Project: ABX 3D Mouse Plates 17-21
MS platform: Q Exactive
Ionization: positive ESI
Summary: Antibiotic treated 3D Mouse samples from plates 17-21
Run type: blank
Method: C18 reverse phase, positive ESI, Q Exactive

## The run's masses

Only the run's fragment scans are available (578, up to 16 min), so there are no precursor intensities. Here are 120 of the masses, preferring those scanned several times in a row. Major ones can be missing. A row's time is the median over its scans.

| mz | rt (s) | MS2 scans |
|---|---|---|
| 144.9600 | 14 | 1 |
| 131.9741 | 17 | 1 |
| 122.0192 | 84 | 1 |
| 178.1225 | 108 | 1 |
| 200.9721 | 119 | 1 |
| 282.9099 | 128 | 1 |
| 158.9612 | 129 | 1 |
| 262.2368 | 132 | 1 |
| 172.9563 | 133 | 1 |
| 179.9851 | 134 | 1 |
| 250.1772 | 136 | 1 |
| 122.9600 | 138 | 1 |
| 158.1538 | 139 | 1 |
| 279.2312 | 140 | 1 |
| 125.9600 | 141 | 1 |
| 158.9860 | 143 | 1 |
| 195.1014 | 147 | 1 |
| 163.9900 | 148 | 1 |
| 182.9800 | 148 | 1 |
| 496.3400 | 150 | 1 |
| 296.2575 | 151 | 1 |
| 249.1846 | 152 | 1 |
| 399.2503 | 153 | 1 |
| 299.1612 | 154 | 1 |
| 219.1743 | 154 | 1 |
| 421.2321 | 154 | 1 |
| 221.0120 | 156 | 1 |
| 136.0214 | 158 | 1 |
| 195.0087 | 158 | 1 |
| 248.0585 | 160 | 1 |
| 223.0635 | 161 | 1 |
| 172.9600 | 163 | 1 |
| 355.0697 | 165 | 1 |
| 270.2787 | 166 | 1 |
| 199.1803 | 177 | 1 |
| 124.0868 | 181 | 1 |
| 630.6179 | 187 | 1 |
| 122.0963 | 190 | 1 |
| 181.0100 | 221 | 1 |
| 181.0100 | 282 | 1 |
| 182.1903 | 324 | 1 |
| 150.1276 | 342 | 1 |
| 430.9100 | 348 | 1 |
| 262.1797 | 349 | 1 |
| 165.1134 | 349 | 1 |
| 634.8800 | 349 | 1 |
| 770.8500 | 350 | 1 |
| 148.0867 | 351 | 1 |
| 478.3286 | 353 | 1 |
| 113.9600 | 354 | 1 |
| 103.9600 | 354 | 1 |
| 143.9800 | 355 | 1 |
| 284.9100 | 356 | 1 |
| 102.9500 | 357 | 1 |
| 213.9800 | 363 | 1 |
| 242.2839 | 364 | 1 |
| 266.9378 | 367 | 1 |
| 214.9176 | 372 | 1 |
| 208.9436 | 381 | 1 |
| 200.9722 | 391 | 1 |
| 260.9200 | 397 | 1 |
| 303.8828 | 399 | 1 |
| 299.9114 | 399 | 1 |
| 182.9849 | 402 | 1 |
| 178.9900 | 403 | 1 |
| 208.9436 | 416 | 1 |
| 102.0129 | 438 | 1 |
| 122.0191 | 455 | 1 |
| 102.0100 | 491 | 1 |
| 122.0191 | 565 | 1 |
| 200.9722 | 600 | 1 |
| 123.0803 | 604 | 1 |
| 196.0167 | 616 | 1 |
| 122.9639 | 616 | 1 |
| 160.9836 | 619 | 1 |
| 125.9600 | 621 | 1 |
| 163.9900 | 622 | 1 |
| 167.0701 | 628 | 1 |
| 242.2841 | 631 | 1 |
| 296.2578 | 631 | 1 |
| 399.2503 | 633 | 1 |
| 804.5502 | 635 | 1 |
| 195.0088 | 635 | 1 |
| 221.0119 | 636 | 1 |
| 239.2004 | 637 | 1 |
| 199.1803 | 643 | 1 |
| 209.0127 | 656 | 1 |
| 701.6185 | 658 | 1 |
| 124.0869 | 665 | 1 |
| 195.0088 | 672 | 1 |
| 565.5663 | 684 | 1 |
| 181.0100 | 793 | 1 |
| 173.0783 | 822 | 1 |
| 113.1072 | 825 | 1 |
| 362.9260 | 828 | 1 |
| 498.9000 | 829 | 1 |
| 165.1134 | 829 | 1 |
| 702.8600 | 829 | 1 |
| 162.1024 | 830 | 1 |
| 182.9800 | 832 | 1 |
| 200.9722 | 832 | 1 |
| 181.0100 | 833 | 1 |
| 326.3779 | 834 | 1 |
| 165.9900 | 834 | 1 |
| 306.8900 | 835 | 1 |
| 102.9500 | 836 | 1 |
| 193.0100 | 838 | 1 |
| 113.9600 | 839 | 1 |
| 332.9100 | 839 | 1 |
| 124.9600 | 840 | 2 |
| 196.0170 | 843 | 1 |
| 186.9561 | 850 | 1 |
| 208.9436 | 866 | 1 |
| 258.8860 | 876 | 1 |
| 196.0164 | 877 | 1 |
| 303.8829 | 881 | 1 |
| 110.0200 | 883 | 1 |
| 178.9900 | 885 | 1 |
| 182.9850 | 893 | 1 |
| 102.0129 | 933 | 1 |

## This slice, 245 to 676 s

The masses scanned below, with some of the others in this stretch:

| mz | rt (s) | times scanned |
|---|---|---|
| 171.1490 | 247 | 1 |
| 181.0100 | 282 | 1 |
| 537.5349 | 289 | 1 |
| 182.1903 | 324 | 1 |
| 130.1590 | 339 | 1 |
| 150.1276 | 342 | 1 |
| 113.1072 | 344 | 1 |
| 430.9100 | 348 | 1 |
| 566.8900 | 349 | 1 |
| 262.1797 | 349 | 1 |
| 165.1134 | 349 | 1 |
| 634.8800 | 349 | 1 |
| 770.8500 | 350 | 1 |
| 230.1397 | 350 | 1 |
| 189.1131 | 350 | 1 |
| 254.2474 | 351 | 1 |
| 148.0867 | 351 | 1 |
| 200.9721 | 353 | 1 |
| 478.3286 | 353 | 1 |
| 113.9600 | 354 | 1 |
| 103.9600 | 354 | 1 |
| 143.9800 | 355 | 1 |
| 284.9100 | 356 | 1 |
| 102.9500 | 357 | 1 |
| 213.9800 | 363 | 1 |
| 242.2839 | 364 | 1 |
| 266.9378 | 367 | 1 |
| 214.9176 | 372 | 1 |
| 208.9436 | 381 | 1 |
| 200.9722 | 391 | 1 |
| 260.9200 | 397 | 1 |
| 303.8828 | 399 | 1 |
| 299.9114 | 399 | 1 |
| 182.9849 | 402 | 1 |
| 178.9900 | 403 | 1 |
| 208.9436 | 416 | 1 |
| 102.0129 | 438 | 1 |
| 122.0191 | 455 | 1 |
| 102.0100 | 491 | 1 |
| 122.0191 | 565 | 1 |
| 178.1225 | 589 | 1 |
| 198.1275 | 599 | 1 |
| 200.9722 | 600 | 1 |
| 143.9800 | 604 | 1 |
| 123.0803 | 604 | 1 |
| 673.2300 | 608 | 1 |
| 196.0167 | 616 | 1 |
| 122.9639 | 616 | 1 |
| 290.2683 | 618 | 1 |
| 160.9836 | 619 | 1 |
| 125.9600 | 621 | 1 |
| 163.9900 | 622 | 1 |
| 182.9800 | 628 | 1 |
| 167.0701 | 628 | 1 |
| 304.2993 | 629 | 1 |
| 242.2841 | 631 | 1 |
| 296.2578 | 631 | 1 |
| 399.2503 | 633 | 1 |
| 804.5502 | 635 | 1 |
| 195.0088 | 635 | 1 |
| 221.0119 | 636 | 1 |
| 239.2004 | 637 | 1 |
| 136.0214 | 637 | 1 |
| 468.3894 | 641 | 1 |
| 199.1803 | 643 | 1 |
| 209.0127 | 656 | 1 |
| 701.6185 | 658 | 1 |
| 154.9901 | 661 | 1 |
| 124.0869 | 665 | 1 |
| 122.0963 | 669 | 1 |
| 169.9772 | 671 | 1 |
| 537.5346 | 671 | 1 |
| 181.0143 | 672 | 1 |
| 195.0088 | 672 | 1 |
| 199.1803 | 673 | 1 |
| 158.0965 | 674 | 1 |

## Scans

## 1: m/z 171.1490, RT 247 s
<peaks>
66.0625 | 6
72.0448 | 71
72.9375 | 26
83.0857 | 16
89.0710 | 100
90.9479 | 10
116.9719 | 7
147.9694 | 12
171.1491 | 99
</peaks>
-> Ion C9H19N2O+, likely [M+H]+ of C9H18N2O; structure open. (p = 0.98).
Structure candidates for C9H18N2O [M+H]+, most likely first:
  3-Cyclohexyl-1,1-dimethylurea, CN(C)C(=O)NC1CCCCC1: 29%
  other: 71%
Assigned peaks:
  m/z 72.0448 C3H6NO+ loss of C6H13N
  m/z 83.0857 C6H11+ loss of C3H8N2O
  m/z 89.0710 C3H9N2O+ loss of C6H10
  m/z 171.1491 C9H19N2O+ (precursor)

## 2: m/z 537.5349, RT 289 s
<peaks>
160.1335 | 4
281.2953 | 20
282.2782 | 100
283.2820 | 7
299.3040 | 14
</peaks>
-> Ion C34H69N2O2+, likely [M+H]+ of C34H68N2O2; structure open. (p = 1.00). Class: Fatty Acyls.
Structure candidates for C34H68N2O2 [M+H]+, most likely first:
  N-[2-(hexadecanoylamino)ethyl]hexadecanamide, CCCCCCCCCCCCCCCC(=O)NCCNC(=O)CCCCCCCCCCCCCCC: 51%
  other: 49%
Assigned peaks:
  m/z 160.1335 C8H18NO2+
  m/z 281.2953 C18H37N2+
  m/z 282.2782 C18H36NO+

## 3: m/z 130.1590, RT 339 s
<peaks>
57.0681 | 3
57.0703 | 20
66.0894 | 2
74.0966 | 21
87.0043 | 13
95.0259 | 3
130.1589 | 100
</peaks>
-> Composition C8H20N+; not identified further. (p = 1.00).
Assigned peaks:
  m/z 57.0703 C4H9+ loss of C4H11N
  m/z 74.0966 C4H12N+ loss of C4H8
  m/z 130.1589 C8H20N+ (precursor)

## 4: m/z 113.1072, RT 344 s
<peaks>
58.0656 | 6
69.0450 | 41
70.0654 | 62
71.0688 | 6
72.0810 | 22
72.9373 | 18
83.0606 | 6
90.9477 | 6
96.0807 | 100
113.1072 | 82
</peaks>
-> Ion C6H13N2+, likely [M+H]+ of C6H12N2; structure open. (p = 0.96).
Assigned peaks:
  m/z 58.0656 C3H8N+ loss of C3H5N
  m/z 69.0450 C3H5N2+ loss of C3H8
  m/z 70.0654 C4H8N+ loss of C2H5N
  m/z 72.0810 C4H10N+ loss of C2H3N
  m/z 83.0606 C4H7N2+ loss of C2H6
  m/z 96.0807 C6H10N+ loss of NH3
  m/z 113.1072 C6H13N2+ (precursor)

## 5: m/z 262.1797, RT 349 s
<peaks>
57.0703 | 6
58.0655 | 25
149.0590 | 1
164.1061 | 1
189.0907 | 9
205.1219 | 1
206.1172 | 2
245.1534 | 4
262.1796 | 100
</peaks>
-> Composition C16H24NO2+; not identified further. (p = 1.00).
Assigned peaks:
  m/z 57.0703 C4H9+
  m/z 58.0655 C3H8N+
  m/z 149.0590 C9H9O2+ loss of C7H15N
  m/z 164.1061 C10H14NO+ loss of C6H10O
  m/z 189.0907 C12H13O2+ loss of C4H11N
  m/z 205.1219 C13H17O2+ loss of C3H7N
  m/z 206.1172 C12H16NO2+ loss of C4H8
  m/z 245.1534 C16H21O2+ loss of NH3
  m/z 262.1796 C16H24NO2+ (precursor)

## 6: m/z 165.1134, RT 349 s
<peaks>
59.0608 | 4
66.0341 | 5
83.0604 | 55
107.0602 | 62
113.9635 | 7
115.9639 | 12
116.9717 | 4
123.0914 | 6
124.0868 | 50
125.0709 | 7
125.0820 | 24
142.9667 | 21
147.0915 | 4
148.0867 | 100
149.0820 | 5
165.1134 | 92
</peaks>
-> Composition C8H13N4+; not identified further. (p = 1.00).
Assigned peaks:
  m/z 59.0608 C2H7N2+ loss of C6H6N2
  m/z 66.0341 C4H4N+ loss of C4H9N3
  m/z 83.0604 C4H7N2+ loss of C4H6N2
  m/z 107.0602 C6H7N2+ loss of C2H6N2
  m/z 123.0914 C7H11N2+ loss of CH2N2
  m/z 124.0868 C6H10N3+ loss of C2H3N
  m/z 125.0820 C5H9N4+ loss of C3H4
  m/z 148.0867 C8H10N3+ loss of NH3
  m/z 149.0820 C7H9N4+ loss of CH4
  m/z 165.1134 C8H13N4+ (precursor)

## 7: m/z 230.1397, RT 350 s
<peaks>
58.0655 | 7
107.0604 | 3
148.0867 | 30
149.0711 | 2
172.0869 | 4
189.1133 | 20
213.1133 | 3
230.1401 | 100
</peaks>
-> Composition C12H16N5+; not identified further. (p = 1.00).
Assigned peaks:
  m/z 58.0655 C3H8N+ loss of C9H8N4
  m/z 107.0604 C6H7N2+ loss of C6H9N3
  m/z 148.0867 C8H10N3+ loss of C4H6N2
  m/z 172.0869 C10H10N3+ loss of C2H6N2
  m/z 189.1133 C10H13N4+ loss of C2H3N
  m/z 213.1133 C12H13N4+ loss of NH3
  m/z 230.1401 C12H16N5+ (precursor)

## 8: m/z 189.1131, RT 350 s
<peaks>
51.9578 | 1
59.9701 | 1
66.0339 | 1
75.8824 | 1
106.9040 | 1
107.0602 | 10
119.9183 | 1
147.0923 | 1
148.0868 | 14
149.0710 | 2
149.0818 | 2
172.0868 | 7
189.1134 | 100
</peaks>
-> Composition C10H13N4+; not identified further. Possibly formed in the source. (p = 0.99).
Assigned peaks:
  m/z 66.0339 C4H4N+ loss of C6H9N3
  m/z 107.0602 C6H7N2+ loss of C4H6N2
  m/z 147.0923 C9H11N2+ loss of CH2N2
  m/z 148.0868 C8H10N3+ loss of C2H3N
  m/z 149.0818 C7H9N4+ loss of C3H4
  m/z 172.0868 C10H10N3+ loss of NH3
  m/z 189.1134 C10H13N4+ (precursor)

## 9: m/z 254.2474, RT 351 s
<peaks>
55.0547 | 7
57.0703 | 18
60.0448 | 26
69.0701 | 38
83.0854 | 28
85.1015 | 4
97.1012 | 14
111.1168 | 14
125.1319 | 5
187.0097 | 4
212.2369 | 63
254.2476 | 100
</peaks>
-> Composition C16H32NO+; not identified further. (p = 1.00).
Assigned peaks:
  m/z 55.0547 C4H7+ loss of C12H25NO
  m/z 57.0703 C4H9+ loss of C12H23NO
  m/z 60.0448 C2H6NO+ loss of C14H26
  m/z 69.0701 C5H9+ loss of C11H23NO
  m/z 83.0854 C6H11+ loss of C10H21NO
  m/z 85.1015 C6H13+ loss of C10H19NO
  m/z 97.1012 C7H13+ loss of C9H19NO
  m/z 111.1168 C8H15+ loss of C8H17NO
  m/z 125.1319 C9H17+ loss of C7H15NO
  m/z 212.2369 C14H30N+ loss of C2H2O
  m/z 254.2476 C16H32NO+ (precursor)

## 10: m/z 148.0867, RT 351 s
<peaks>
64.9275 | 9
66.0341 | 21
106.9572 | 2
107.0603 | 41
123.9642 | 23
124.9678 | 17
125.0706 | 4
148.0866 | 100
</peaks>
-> Composition C8H10N3+; not identified further. (p = 1.00).
Assigned peaks:
  m/z 66.0341 C4H4N+ loss of C4H6N2
  m/z 107.0603 C6H7N2+ loss of C2H3N
  m/z 148.0866 C8H10N3+ (precursor)

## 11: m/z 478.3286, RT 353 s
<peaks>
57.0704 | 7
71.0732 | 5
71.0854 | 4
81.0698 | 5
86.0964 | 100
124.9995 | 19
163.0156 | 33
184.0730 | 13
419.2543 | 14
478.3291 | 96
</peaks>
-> Lipid LPC 16:0 (C24H50NO7P, [M+H-H2O]+); chains and positions are not fixed. (p = 0.93).
Assigned peaks:
  m/z 57.0704 C4H9+
  m/z 71.0854 C5H11+
  m/z 81.0698 C6H9+
  m/z 86.0964 C5H12N+
  m/z 124.9995 C2H6O4P+
  m/z 163.0156 C5H8O4P+
  m/z 184.0730 C5H15NO4P+
  m/z 419.2543 C21H40O6P+ loss of C3H9N
  m/z 478.3291 C24H49NO6P+ (precursor)

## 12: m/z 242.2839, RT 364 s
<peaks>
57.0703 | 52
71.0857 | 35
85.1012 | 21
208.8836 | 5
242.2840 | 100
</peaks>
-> Composition C16H36N+; not identified further. (p = 1.00).
Assigned peaks:
  m/z 57.0703 C4H9+ loss of C12H27N
  m/z 71.0857 C5H11+ loss of C11H25N
  m/z 85.1012 C6H13+ loss of C10H23N
  m/z 242.2840 C16H36N+ (precursor)

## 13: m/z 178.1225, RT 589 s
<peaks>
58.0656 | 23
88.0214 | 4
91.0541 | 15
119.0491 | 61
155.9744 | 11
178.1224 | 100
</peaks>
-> Composition C11H16NO+; not identified further. (p = 1.00). Class: Benzene and substituted derivatives.
Structure candidates for C11H16NO [M]+, most likely first:
  (3-formylphenyl)methyl-trimethylazanium, C[N+](C)(C)Cc1cccc(C=O)c1: 18%
  (2-formylphenyl)methyl-trimethylazanium, C[N+](C)(C)Cc1ccccc1C=O: 18%
  trimethyl(phenacyl)azanium, C[N+](C)(C)CC(=O)c1ccccc1: 16%
  (4-formylphenyl)methyl-trimethylazanium, C[N+](C)(C)Cc1ccc(C=O)cc1: 4%
  other: 44%
Assigned peaks:
  m/z 58.0656 C3H8N+ loss of C8H8O
  m/z 91.0541 C7H7+ loss of C4H9NO
  m/z 119.0491 C8H7O+ loss of C3H9N
  m/z 178.1224 C11H16NO+ (precursor)

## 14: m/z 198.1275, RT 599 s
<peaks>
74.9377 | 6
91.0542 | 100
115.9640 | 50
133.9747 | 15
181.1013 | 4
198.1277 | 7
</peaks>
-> Composition C14H16N+; not identified further. (p = 0.97).
Assigned peaks:
  m/z 91.0542 C7H7+ loss of C7H9N
  m/z 181.1013 C14H13+ loss of NH3
  m/z 198.1277 C14H16N+ (precursor)

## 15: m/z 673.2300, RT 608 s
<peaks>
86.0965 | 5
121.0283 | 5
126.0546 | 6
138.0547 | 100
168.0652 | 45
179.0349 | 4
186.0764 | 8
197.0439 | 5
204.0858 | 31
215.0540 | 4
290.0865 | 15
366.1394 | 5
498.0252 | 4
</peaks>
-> Composition C25H41N2O19+; not identified further. (p = 1.00).
Structure candidates for C25H42N2O20 [M+H-H2O]+, most likely first:
  beta-Neup5Gc-(2->6)-Galp-(1->4)-GlcpNAc, CC(=O)NC1C(O)OC(CO)C(OC2OC(COC3(C(=O)O)CC(O)C(NC(=O)CO)C(C(O)C(O)CO)O3)C(O)C(O)C2O)C1O: 9%
  alpha-Neup5Gc-(2->3)-Galp-(1->4)-GlcNAcp, CC(=O)NC1C(O)OC(CO)C(OC2OC(CO)C(O)C(OC3(C(=O)O)CC(O)C(NC(=O)CO)C(C(O)C(O)CO)O3)C2O)C1O: 4%
  other: 87%
Assigned peaks:
  m/z 86.0965 C5H12N+
  m/z 121.0283 C7H5O2+
  m/z 126.0546 C6H8NO2+
  m/z 138.0547 C7H8NO2+
  m/z 168.0652 C8H10NO3+
  m/z 179.0349 C9H7O4+
  m/z 186.0764 C8H12NO4+
  m/z 197.0439 C9H9O5+
  m/z 204.0858 C8H14NO5+
  m/z 215.0540 C9H11O6+
  m/z 290.0865 C11H16NO8+
  m/z 366.1394 C14H24NO10+

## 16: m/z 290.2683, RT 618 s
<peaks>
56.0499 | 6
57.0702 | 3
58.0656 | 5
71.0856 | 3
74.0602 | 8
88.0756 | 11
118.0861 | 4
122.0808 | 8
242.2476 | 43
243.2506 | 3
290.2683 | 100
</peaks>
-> Composition C16H36NO3+; not identified further. (p = 0.99).
Assigned peaks:
  m/z 56.0499 C3H6N+
  m/z 57.0702 C4H9+
  m/z 58.0656 C3H8N+
  m/z 71.0856 C5H11+
  m/z 74.0602 C3H8NO+
  m/z 88.0756 C4H10NO+
  m/z 118.0861 C5H12NO2+ loss of C11H24O
  m/z 122.0808 C4H12NO3+ loss of C12H24
  m/z 242.2476 C15H32NO+ loss of CH4O2
  m/z 290.2683 C16H36NO3+ (precursor)

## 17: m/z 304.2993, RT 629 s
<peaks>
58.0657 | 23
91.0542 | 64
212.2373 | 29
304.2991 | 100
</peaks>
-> [M]+ of C21H38N: Benzododecinium, CCCCCCCCCCCC[N+](C)(C)Cc1ccccc1, or an isomer much like it. (p = 0.96). Class: Benzene and substituted derivatives.
Structure candidates for C21H38N [M]+, most likely first:
  Benzododecinium, CCCCCCCCCCCC[N+](C)(C)Cc1ccccc1: 48%
  other: 52%
Assigned peaks:
  m/z 58.0657 C3H8N+
  m/z 91.0542 C7H7+
  m/z 212.2373 C14H30N+ loss of C7H8
  m/z 304.2991 C21H38N+ (precursor)

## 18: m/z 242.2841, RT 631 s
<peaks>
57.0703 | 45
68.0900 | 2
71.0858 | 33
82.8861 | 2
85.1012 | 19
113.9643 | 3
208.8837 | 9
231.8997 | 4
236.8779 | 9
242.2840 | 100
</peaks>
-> Composition C16H36N+; not identified further. (p = 1.00).
Assigned peaks:
  m/z 57.0703 C4H9+ loss of C12H27N
  m/z 71.0858 C5H11+ loss of C11H25N
  m/z 85.1012 C6H13+ loss of C10H23N
  m/z 242.2840 C16H36N+ (precursor)

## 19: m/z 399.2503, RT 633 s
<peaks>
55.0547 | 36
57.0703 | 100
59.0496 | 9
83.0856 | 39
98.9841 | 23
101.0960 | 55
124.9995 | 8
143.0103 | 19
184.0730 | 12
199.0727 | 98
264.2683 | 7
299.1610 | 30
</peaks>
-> [M+H]+ of C18H39O7P: Tri(butoxyethyl)phosphate, CCCCOCCOP(=O)(OCCOCCCC)OCCOCCCC, or an isomer much like it. (p = 0.96).
Structure candidates for C18H39O7P [M+H]+, most likely first:
  Tri(butoxyethyl)phosphate, CCCCOCCOP(=O)(OCCOCCCC)OCCOCCCC: 48%
  other: 52%
Assigned peaks:
  m/z 55.0547 C4H7+
  m/z 57.0703 C4H9+
  m/z 59.0496 C3H7O+
  m/z 83.0856 C6H11+
  m/z 98.9841 H4O4P+
  m/z 101.0960 C6H13O+
  m/z 124.9995 C2H6O4P+
  m/z 143.0103 C2H8O5P+
  m/z 199.0727 C6H16O5P+
  m/z 299.1610 C12H28O6P+ loss of C6H12O

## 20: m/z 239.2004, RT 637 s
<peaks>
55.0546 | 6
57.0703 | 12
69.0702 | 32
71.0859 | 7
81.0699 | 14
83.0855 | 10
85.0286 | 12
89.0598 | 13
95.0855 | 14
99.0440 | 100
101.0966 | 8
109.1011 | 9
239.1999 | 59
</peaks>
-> Composition C15H27O2+; not identified further. (p = 1.00).
Assigned peaks:
  m/z 55.0546 C4H7+ loss of C11H20O2
  m/z 57.0703 C4H9+ loss of C11H18O2
  m/z 69.0702 C5H9+ loss of C10H18O2
  m/z 71.0859 C5H11+ loss of C10H16O2
  m/z 81.0699 C6H9+ loss of C9H18O2
  m/z 83.0855 C6H11+ loss of C9H16O2
  m/z 85.0286 C4H5O2+ loss of C11H22
  m/z 95.0855 C7H11+ loss of C8H16O2
  m/z 99.0440 C5H7O2+ loss of C10H20
  m/z 101.0966 C6H13O+ loss of C9H14O
  m/z 109.1011 C8H13+ loss of C7H14O2
  m/z 239.1999 C15H27O2+ (precursor)

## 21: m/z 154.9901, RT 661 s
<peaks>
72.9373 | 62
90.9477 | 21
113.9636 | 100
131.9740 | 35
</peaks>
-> Likely inorganic or metal-containing ion. (p = 0.80)

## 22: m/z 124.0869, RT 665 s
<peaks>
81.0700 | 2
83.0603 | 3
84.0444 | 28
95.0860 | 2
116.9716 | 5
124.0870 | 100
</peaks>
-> Ion C6H10N3+, likely [M+H]+ of C6H9N3; structure open.

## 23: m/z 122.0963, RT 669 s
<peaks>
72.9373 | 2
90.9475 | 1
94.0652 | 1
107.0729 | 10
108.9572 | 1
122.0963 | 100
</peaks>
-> Tentatively N,N-Dimethylaniline, CN(C)c1ccccc1 or a related isomer (C8H11N, [M+H]+). (p = 0.52).
Structure candidates for C8H11N [M+H]+, most likely first:
  N,N-Dimethylaniline, CN(C)c1ccccc1: 48%
  2-ethylidene-6-methyl-1H-pyridine, CC=C1C=CC=C(C)N1: 6%
  2,4,6-Trimethylpyridine, Cc1cc(C)nc(C)c1: 4%
  other: 42%
Assigned peaks:
  m/z 94.0652 C6H8N+ loss of C2H4
  m/z 107.0729 C7H9N+•
  m/z 122.0963 C8H12N+ (precursor)

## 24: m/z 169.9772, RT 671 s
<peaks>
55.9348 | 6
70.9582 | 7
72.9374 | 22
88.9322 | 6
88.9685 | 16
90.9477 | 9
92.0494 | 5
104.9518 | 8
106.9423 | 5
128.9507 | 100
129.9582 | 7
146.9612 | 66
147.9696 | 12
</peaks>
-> Likely inorganic or metal-containing ion. (p = 0.80)

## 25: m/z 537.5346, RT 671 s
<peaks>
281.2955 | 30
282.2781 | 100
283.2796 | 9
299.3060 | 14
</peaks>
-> Tentatively N-[2-(hexadecanoylamino)ethyl]hexadecanamide, CCCCCCCCCCCCCCCC(=O)NCCNC(=O)CCCCCCCCCCCCCCC or a related isomer (C34H68N2O2, [M+H]+). (p = 0.51).
Structure candidates for C34H68N2O2 [M+H]+, most likely first:
  N-[2-(hexadecanoylamino)ethyl]hexadecanamide, CCCCCCCCCCCCCCCC(=O)NCCNC(=O)CCCCCCCCCCCCCCC: 40%
  other: 60%
Assigned peaks:
  m/z 281.2955 C18H37N2+
  m/z 282.2781 C18H36NO+
  m/z 299.3060 C18H39N2O+

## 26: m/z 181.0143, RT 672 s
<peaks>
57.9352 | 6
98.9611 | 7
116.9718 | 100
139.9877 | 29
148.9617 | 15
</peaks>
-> Likely inorganic or metal-containing ion. (p = 0.80)

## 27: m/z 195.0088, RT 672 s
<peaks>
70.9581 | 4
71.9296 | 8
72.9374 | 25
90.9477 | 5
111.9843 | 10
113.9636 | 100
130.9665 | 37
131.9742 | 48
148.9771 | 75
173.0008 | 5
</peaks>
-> Likely inorganic or metal-containing ion. (p = 0.80)

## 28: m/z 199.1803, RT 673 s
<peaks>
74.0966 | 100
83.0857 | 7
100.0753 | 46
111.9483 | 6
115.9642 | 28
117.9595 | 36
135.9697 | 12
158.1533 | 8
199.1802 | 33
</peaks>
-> Ion C11H23N2O+, likely [M+H]+ of C11H22N2O; structure open. (p = 0.76).
Structure candidates for C11H22N2O [M+H]+, most likely first:
  3-cyclohexyl-1,1-diethylurea, CCN(CC)C(=O)NC1CCCCC1: 32%
  other: 68%
Assigned peaks:
  m/z 74.0966 C4H12N+ loss of C7H11NO
  m/z 83.0857 C6H11+ loss of C5H12N2O
  m/z 100.0753 C5H10NO+ loss of C6H13N
  m/z 158.1533 C9H20NO+ loss of C2H3N
  m/z 199.1802 C11H23N2O+ (precursor)

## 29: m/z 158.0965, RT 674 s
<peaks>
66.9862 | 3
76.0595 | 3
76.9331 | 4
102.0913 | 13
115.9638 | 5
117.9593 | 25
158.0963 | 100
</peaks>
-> Likely inorganic or metal-containing ion. A better scan would help confirm this. (p = 0.78)

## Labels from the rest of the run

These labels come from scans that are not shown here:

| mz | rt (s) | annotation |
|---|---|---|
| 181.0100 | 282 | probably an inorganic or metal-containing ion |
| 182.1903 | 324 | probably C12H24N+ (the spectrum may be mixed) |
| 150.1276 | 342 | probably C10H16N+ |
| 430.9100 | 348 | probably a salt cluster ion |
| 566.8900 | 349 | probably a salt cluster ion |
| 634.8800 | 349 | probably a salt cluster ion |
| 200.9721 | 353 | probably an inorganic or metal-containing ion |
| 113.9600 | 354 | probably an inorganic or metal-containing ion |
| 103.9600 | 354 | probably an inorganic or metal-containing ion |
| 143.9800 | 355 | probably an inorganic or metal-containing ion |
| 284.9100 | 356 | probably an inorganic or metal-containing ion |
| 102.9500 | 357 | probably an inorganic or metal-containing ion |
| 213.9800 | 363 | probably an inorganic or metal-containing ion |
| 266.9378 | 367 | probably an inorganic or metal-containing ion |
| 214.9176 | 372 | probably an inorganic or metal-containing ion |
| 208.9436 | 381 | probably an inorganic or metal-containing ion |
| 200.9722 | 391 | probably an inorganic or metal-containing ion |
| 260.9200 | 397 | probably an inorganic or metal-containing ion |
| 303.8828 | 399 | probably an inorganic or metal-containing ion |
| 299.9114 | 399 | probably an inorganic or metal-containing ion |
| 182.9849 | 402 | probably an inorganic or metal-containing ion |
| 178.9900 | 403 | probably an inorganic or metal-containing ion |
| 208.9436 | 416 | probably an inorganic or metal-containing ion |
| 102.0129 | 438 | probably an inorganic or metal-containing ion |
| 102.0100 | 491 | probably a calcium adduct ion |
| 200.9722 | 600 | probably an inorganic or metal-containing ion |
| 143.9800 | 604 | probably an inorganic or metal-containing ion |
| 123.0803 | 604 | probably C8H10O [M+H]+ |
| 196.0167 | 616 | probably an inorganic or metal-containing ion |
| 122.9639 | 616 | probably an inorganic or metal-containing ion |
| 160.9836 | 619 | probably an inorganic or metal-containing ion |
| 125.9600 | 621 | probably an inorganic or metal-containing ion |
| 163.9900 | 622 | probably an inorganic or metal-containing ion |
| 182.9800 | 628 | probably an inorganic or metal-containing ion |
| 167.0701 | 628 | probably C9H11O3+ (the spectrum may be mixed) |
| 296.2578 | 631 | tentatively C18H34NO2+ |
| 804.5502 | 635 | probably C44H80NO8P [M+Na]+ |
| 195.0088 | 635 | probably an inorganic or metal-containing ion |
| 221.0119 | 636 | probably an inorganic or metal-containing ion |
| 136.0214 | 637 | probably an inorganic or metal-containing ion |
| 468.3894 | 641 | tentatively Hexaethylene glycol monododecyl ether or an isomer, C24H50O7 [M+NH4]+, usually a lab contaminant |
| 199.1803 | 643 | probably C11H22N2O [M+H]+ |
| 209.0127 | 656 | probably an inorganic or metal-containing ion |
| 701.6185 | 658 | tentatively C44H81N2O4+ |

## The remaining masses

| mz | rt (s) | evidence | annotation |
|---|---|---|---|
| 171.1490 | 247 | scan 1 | probably C9H18N2O [M+H]+ |
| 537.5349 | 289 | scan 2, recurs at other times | probably C34H68N2O2 [M+H]+ (perhaps background, or a peak's tail) |
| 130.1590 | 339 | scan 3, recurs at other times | C8H20N+ (perhaps background, or a peak's tail) |
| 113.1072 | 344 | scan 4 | probably C6H12N2 [M+H]+ |
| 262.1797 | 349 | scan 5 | C16H24NO2+ |
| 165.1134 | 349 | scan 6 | C8H13N4+ |
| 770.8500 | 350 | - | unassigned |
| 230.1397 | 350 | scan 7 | C12H16N5+ |
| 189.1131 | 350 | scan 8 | C10H13N4+ |
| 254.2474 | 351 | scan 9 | C16H32NO+ |
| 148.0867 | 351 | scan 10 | C8H10N3+ |
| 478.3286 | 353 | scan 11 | LPC 16:0, C24H50NO7P [M+H-H2O]+ |
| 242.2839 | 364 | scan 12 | C16H36N+ |
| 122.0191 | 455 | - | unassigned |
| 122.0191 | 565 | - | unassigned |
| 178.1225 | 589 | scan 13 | C11H16NO+ |
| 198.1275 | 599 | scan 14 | C14H16N+ |
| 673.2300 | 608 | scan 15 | C25H41N2O19+ |
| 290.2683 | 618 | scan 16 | C16H36NO3+ |
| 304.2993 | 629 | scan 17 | Benzododecinium or an isomer, C21H38N [M]+, usually a lab contaminant |
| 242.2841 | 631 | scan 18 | C16H36N+ |
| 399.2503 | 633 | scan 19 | Tri(butoxyethyl)phosphate or an isomer, C18H39O7P [M+H]+, usually a lab contaminant |
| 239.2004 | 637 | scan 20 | C15H27O2+ |
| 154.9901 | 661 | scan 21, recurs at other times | probably an inorganic or metal-containing ion (perhaps background, or a peak's tail) |
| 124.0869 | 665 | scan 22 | probably C6H9N3 [M+H]+ |
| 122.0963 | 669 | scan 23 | tentatively N,N-Dimethylaniline or an isomer, C8H11N [M+H]+, usually a lab contaminant |
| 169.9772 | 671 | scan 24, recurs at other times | probably an inorganic or metal-containing ion (perhaps background, or a peak's tail) |
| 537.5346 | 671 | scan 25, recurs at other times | tentatively N-[2-(hexadecanoylamino)ethyl]hexadecanamide or an isomer, C34H68N2O2 [M+H]+, usually a lab contaminant (perhaps background, or a peak's tail) |
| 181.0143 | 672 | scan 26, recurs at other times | probably an inorganic or metal-containing ion (perhaps background, or a peak's tail) |
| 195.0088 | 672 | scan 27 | probably an inorganic or metal-containing ion |
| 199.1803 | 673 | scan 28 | probably C11H22N2O [M+H]+ |
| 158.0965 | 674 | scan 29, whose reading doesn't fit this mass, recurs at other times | unassigned (perhaps background, or a peak's tail) |